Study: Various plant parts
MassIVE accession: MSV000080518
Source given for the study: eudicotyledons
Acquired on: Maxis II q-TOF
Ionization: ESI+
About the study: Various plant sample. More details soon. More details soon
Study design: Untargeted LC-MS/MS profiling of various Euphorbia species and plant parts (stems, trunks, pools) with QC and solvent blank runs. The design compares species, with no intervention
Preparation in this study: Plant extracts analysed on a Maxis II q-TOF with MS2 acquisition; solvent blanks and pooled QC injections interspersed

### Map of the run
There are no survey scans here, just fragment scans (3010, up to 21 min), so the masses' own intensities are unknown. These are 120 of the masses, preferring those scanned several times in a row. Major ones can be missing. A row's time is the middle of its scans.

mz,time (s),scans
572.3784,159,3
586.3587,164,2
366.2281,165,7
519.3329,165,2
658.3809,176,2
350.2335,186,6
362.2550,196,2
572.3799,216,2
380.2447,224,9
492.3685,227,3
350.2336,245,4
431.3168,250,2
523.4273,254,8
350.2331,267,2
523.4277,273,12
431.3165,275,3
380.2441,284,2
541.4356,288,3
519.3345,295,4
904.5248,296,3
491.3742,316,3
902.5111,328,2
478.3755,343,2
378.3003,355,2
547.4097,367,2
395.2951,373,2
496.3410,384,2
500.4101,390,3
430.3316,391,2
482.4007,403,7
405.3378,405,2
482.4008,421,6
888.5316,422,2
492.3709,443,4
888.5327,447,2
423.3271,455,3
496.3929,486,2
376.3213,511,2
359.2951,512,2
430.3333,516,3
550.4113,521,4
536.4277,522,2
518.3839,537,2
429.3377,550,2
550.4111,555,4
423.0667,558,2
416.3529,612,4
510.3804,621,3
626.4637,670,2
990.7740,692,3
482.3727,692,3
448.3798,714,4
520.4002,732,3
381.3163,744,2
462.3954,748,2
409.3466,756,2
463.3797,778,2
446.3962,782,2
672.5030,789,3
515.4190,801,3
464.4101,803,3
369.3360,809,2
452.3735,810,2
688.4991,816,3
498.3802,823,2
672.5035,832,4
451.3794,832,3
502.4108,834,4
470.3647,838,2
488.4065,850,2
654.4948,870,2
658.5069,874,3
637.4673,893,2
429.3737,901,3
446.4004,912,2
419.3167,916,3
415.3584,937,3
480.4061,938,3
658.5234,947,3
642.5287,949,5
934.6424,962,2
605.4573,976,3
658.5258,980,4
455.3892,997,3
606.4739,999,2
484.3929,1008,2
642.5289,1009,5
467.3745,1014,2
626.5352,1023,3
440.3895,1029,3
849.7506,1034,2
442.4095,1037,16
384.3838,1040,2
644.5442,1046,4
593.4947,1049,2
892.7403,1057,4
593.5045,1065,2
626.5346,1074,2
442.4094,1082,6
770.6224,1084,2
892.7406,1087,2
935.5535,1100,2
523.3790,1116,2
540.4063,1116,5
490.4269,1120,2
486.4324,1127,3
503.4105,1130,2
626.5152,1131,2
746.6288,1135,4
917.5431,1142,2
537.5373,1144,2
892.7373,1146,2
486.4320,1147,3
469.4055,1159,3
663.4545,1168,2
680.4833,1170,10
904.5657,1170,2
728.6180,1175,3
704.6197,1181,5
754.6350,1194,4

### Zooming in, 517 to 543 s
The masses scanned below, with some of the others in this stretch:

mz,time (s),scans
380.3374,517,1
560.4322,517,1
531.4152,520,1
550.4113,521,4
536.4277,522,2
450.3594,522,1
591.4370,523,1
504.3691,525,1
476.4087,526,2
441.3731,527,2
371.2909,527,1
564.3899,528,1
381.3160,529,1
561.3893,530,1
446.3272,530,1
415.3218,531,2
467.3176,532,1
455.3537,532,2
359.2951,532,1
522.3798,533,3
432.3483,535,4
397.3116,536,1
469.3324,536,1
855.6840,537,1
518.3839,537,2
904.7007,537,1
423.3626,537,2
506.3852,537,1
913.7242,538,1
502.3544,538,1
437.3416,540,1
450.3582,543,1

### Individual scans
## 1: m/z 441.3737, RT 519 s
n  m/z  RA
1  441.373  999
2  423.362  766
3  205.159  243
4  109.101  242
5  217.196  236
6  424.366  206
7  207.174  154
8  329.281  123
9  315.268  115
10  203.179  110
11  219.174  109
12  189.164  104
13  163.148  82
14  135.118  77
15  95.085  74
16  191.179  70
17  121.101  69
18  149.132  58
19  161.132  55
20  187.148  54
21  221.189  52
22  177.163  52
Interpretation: Composition C30H49O2+; not identified further. Confidence 1.00.
Peak assignments:
- m/z 441.373 C30H49O2+ precursor
- m/z 423.362 C30H47O+ (H2O lost)
- m/z 315.268 C22H35O+
- m/z 221.189 C15H25O+
- m/z 219.174 C15H23O+
- m/z 217.196 C16H25+
- m/z 207.174 C14H23O+
- m/z 205.159 C14H21O+
- m/z 203.179 C15H23+
- m/z 191.179 C14H23+
- m/z 189.164 C14H21+
- m/z 187.148 C14H19+
- m/z 177.163 C13H21+
- m/z 109.101 C8H13+
- m/z 95.085 C7H11+

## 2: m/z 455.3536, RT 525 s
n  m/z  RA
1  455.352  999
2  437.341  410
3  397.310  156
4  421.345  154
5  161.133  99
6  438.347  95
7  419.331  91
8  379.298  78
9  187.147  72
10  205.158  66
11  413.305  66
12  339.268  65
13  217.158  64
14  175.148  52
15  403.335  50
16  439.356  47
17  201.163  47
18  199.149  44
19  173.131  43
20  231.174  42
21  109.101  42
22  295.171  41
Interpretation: Composition C30H47O3+; not identified further. Confidence 0.98.
Peak assignments:
- m/z 455.352 C30H47O3+ precursor
- m/z 437.341 C30H45O2+ (H2O lost)
- m/z 419.331 C30H43O+ (2 H2O lost)
- m/z 413.305 C27H41O3+ (C3H6 lost)
- m/z 397.310 C27H41O2+ (C3H6O lost)
- m/z 379.298 C27H39O+ (C3H8O2 lost)
- m/z 339.268 C24H35O+
- m/z 231.174 C16H23O+
- m/z 217.158 C15H21O+
- m/z 205.158 C14H21O+
- m/z 201.163 C15H21+
- m/z 199.149 C15H19+
- m/z 187.147 C14H19+
- m/z 109.101 C8H13+

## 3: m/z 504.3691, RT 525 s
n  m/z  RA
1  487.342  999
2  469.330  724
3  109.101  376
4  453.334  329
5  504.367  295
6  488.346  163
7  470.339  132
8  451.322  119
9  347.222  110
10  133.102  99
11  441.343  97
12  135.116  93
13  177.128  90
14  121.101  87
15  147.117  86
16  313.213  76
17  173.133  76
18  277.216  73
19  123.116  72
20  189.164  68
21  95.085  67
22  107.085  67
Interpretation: Composition C30H50NO5+; not identified further. Confidence 1.00.
Peak assignments:
- m/z 504.367 C30H50NO5+ precursor
- m/z 487.342 C30H47O5+ (NH3 lost)
- m/z 470.339 C30H46O4+•
- m/z 469.330 C30H45O4+ (H2O + NH3 lost)
- m/z 451.322 C30H43O3+ (2 H2O + NH3 lost)
- m/z 347.222 C21H31O4+
- m/z 277.216 C18H29O2+
- m/z 189.164 C14H21+
- m/z 177.128 C12H17O+
- m/z 173.133 C13H17+
- m/z 109.101 C8H13+
- m/z 107.085 C8H11+
- m/z 95.085 C7H11+

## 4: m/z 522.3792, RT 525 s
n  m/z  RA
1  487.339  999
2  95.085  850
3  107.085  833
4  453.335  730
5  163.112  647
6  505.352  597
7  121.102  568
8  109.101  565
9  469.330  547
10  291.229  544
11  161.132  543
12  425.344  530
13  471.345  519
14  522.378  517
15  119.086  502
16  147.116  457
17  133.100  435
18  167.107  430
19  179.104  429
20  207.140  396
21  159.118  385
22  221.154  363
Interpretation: Composition C30H52NO6+; not identified further. Confidence 0.98.
Peak assignments:
- m/z 522.378 C30H52NO6+ precursor
- m/z 505.352 C30H49O6+ (NH3 lost)
- m/z 487.339 C30H47O5+ (H2O + NH3 lost)
- m/z 469.330 C30H45O4+ (2 H2O + NH3 lost)
- m/z 425.344 C29H45O2+
- m/z 221.154 C14H21O2+
- m/z 167.107 C10H15O2+
- m/z 163.112 C11H15O+
- m/z 159.118 C12H15+
- m/z 119.086 C9H11+
- m/z 109.101 C8H13+
- m/z 107.085 C8H11+
- m/z 95.085 C7H11+

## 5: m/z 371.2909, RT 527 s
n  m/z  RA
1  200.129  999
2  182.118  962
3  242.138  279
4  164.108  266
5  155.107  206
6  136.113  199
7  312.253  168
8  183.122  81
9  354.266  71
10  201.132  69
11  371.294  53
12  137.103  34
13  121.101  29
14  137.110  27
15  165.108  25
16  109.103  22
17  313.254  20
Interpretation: Composition C20H39N2O4+; not identified further. Confidence 1.00.
Peak assignments:
- m/z 371.294 C20H39N2O4+ precursor
- m/z 354.266 C20H36NO4+ (NH3 lost)
- m/z 312.253 C18H34NO3+ (C2H5NO lost)
- m/z 242.138 C12H20NO4+
- m/z 200.129 C10H18NO3+
- m/z 182.118 C10H16NO2+
- m/z 164.108 C10H14NO+
- m/z 155.107 C9H15O2+
- m/z 136.113 C9H14N+

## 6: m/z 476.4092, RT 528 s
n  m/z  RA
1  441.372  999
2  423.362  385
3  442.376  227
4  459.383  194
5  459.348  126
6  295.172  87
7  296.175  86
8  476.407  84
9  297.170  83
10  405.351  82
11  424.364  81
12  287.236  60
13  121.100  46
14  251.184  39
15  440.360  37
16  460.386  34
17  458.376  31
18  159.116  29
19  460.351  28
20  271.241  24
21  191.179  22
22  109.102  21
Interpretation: Ion C30H54NO3+, likely [M+NH4]+ of C30H50O3; structure open. Confidence 0.93.
Peak assignments:
- m/z 476.407 C30H54NO3+ precursor
- m/z 459.383 C30H51O3+ (NH3 lost)
- m/z 441.372 C30H49O2+ (H2O + NH3 lost)
- m/z 423.362 C30H47O+ (2 H2O + NH3 lost)
- m/z 405.351 C30H45+
- m/z 287.236 C20H31O+

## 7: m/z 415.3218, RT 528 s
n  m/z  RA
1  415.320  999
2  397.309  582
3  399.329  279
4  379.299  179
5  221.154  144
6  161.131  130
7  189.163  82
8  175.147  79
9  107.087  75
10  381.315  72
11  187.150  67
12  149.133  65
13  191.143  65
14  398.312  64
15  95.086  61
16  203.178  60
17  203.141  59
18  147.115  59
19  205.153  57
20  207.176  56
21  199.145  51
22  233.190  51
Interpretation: Composition C27H43O3+; not identified further. Confidence 1.00.
Peak assignments:
- m/z 415.320 C27H43O3+ precursor
- m/z 397.309 C27H41O2+ (H2O lost)
- m/z 379.299 C27H39O+ (2 H2O lost)
- m/z 233.190 C16H25O+
- m/z 221.154 C14H21O2+
- m/z 191.143 C13H19O+
- m/z 189.163 C14H21+
- m/z 95.086 C7H11+

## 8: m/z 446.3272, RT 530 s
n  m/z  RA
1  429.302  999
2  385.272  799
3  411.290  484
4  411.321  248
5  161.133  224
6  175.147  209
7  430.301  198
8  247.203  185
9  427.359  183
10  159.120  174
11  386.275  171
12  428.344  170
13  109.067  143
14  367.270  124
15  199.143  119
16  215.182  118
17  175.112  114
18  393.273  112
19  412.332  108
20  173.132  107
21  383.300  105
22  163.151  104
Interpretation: Composition C27H44NO4+; not identified further. Confidence 0.99.
Peak assignments:
- m/z 429.302 C27H41O4+ (NH3 lost)
- m/z 411.290 C27H39O3+ (H2O + NH3 lost)
- m/z 385.272 C25H37O3+ (C2H7NO lost)
- m/z 367.270 C21H37NO4+•
- m/z 175.112 C12H15O+
- m/z 173.132 C13H17+

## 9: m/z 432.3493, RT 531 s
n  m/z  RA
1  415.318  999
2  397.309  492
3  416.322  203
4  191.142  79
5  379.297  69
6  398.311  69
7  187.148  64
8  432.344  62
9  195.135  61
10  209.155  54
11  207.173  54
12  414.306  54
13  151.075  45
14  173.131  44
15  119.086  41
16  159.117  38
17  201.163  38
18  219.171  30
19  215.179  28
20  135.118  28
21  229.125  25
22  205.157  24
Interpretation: Ion C27H46NO3+, likely [M+NH4]+ of C27H42O3; structure open. Confidence 0.97. Class: Steroids and steroid derivatives.
Peak assignments:
- m/z 432.344 C27H46NO3+ precursor
- m/z 415.318 C27H43O3+ (NH3 lost)
- m/z 397.309 C27H41O2+ (H2O + NH3 lost)
- m/z 187.148 C14H19+
- m/z 151.075 C9H11O2+
- m/z 119.086 C9H11+

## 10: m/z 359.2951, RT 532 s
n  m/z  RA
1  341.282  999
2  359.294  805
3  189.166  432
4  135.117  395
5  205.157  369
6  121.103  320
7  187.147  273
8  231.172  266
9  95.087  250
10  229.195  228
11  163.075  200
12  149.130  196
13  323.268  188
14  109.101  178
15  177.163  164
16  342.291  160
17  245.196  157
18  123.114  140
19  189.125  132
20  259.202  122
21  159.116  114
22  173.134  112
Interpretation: Composition C24H39O2+; not identified further. A better scan would help confirm this.

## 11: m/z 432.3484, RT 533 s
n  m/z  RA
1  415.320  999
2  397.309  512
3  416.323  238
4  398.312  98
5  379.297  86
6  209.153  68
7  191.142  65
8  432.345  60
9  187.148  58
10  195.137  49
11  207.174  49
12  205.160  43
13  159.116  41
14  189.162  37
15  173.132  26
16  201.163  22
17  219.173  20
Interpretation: Composition C27H46NO3+; not identified further. Confidence 1.00.
Peak assignments:
- m/z 432.345 C27H46NO3+ precursor
- m/z 415.320 C27H43O3+ (NH3 lost)
- m/z 397.309 C27H41O2+ (H2O + NH3 lost)
- m/z 209.153 C13H21O2+
- m/z 207.174 C14H23O+
- m/z 205.160 C14H21O+
- m/z 195.137 C12H19O2+
- m/z 191.142 C13H19O+
- m/z 187.148 C14H19+
- m/z 159.116 C12H15+

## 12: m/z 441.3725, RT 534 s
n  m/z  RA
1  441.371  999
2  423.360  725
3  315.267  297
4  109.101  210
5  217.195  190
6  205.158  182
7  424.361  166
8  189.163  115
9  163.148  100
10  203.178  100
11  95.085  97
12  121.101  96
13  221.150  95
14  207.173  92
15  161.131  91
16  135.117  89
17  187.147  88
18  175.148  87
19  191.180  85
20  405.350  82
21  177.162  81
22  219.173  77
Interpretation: Composition C30H49O2+; not identified further. Confidence 1.00.
Peak assignments:
- m/z 441.371 C30H49O2+ precursor
- m/z 423.360 C30H47O+ (H2O lost)
- m/z 405.350 C30H45+ (2 H2O lost)
- m/z 315.267 C22H35O+
- m/z 217.195 C16H25+
- m/z 205.158 C14H21O+
- m/z 191.180 C14H23+
- m/z 189.163 C14H21+
- m/z 187.147 C14H19+
- m/z 109.101 C8H13+
- m/z 95.085 C7H11+

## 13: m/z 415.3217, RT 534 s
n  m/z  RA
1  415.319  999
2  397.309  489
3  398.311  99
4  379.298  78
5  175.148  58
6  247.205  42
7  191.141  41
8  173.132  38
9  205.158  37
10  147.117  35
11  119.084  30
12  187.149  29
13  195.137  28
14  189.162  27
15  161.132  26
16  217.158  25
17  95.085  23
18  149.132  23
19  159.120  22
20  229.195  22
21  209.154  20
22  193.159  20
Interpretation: Composition C27H43O3+; not identified further. Confidence 1.00.
Peak assignments:
- m/z 415.319 C27H43O3+ precursor
- m/z 397.309 C27H41O2+ (H2O lost)
- m/z 379.298 C27H39O+ (2 H2O lost)
- m/z 247.205 C17H27O+
- m/z 229.195 C17H25+
- m/z 217.158 C15H21O+
- m/z 209.154 C13H21O2+
- m/z 205.158 C14H21O+
- m/z 193.159 C13H21O+
- m/z 187.149 C14H19+
- m/z 173.132 C13H17+
- m/z 95.085 C7H11+

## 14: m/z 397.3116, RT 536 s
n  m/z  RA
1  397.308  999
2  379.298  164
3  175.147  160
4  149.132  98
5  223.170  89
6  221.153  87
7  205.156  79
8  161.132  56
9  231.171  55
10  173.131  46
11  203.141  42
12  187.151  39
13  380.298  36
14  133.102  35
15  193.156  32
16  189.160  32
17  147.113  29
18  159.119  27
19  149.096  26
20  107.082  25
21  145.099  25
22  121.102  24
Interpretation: Best ion formula, uncertain: C27H41O2+. A better scan would help confirm this.

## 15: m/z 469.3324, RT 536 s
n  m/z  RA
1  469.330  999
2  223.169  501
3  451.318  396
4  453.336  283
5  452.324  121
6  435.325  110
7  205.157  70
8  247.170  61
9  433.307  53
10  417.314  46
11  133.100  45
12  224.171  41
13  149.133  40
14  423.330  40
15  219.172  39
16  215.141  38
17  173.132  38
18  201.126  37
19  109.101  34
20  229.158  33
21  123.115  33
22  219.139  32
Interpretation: Composition C30H45O4+; not identified further.

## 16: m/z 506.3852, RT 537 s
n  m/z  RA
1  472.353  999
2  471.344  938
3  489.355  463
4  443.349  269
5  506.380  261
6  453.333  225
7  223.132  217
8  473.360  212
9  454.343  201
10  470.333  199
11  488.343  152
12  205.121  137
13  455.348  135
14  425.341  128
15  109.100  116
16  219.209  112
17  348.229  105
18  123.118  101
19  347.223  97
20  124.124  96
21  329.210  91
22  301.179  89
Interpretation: Best ion formula, uncertain: C30H52NO5+. Confidence 0.81.
Peak assignments:
- m/z 506.380 C30H52NO5+ precursor
- m/z 489.355 C30H49O5+ (NH3 lost)
- m/z 472.353 C30H48O4+•
- m/z 471.344 C30H47O4+ (H2O + NH3 lost)
- m/z 454.343 C30H46O3+•
- m/z 425.341 C29H45O2+
- m/z 348.229 C21H32O4+•
- m/z 347.223 C21H31O4+
- m/z 223.132 C13H19O3+

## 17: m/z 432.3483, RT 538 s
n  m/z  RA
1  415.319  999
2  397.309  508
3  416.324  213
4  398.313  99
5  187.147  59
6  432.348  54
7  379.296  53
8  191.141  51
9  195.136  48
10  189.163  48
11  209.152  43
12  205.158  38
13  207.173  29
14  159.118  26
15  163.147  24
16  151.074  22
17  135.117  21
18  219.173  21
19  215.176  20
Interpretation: Ion C27H46NO3+, likely [M+NH4]+ of C27H42O3; structure open. Confidence 0.98. Class: Steroids and steroid derivatives.
Peak assignments:
- m/z 432.348 C27H46NO3+ precursor
- m/z 415.319 C27H43O3+ (NH3 lost)
- m/z 397.309 C27H41O2+ (H2O + NH3 lost)
- m/z 189.163 C14H21+
- m/z 187.147 C14H19+

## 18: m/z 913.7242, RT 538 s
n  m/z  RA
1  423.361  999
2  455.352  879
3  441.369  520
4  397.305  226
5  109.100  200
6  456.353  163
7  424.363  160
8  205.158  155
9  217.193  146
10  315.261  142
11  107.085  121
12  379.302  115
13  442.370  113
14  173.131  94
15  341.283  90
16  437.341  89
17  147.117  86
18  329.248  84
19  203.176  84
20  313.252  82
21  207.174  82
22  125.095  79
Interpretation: By mass alone: 109.100 C8H13+, 107.085 C8H11+.

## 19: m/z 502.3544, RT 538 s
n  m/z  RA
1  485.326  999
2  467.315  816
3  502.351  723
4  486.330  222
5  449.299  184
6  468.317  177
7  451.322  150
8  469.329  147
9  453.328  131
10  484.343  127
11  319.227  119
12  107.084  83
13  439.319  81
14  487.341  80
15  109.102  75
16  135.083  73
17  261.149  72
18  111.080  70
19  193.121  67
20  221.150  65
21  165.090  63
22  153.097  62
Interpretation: Composition C30H48NO5+; not identified further. Confidence 0.94.
Peak assignments:
- m/z 502.351 C30H48NO5+ precursor
- m/z 485.326 C30H45O5+ (NH3 lost)
- m/z 484.343 C30H46NO4+ (H2O lost)
- m/z 467.315 C30H43O4+ (H2O + NH3 lost)
- m/z 439.319 C29H43O3+ (CH5NO2 lost)
- m/z 319.227 C20H31O3+
- m/z 261.149 C16H21O3+
- m/z 165.090 C10H13O2+
- m/z 111.080 C7H11O+
- m/z 109.102 C8H13+

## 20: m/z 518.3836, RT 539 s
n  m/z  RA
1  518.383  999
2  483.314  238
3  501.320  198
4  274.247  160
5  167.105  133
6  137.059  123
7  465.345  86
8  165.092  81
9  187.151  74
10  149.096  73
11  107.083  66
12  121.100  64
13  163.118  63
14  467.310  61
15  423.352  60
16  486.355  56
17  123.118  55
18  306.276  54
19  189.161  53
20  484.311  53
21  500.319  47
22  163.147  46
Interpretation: Best ion formula, uncertain: C31H52NO5+.

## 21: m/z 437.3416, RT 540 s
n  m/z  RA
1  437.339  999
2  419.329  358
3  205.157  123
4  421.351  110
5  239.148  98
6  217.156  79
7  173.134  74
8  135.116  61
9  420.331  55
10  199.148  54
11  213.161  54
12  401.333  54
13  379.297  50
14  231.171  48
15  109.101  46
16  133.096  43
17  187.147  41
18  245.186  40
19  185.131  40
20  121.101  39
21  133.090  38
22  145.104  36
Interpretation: Best ion formula, uncertain: C30H45O2+.

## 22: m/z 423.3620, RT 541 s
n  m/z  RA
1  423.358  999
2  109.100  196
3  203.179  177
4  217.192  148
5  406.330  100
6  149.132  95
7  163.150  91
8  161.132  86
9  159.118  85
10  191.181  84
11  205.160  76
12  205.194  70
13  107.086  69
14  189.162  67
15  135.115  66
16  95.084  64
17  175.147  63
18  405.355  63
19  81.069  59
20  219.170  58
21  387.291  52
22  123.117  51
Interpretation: By mass alone: 107.086 C8H11+, 81.069 C6H9+.

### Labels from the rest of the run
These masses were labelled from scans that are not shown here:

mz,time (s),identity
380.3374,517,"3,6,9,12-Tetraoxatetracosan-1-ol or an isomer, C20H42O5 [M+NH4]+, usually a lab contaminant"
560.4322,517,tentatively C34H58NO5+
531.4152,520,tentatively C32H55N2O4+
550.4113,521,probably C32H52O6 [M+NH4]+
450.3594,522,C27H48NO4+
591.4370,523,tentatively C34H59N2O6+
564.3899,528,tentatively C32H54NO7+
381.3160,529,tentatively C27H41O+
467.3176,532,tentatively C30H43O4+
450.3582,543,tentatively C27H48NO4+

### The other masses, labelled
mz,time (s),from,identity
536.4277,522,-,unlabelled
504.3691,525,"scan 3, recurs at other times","C30H50NO5+ (perhaps background, or a peak's tail)"
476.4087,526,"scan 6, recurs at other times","probably C30H50O3 [M+NH4]+ (perhaps background, or a peak's tail)"
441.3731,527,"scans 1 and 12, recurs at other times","C30H49O2+ (perhaps background, or a peak's tail)"
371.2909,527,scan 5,C20H39N2O4+
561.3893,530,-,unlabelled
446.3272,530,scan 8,C27H44NO4+
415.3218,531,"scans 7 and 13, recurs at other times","C27H43O3+ (perhaps background, or a peak's tail)"
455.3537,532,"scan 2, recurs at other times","C30H47O3+ (perhaps background, or a peak's tail)"
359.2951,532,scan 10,probably C24H39O2+
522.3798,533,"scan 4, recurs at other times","C30H52NO6+ (perhaps background, or a peak's tail)"
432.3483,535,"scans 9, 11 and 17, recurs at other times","probably C27H42O3 [M+NH4]+ (perhaps background, or a peak's tail)"
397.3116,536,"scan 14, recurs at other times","tentatively C27H41O2+ (perhaps background, or a peak's tail)"
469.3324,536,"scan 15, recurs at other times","probably C30H45O4+ (perhaps background, or a peak's tail)"
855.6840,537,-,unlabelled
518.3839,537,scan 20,tentatively C31H52NO5+
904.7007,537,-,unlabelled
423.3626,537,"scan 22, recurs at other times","unlabelled (perhaps background, or a peak's tail)"
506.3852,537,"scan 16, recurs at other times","tentatively C30H52NO5+ (perhaps background, or a peak's tail)"
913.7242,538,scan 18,unlabelled
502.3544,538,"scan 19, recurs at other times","C30H48NO5+ (perhaps background, or a peak's tail)"
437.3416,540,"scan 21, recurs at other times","tentatively C30H45O2+ (perhaps background, or a peak's tail)"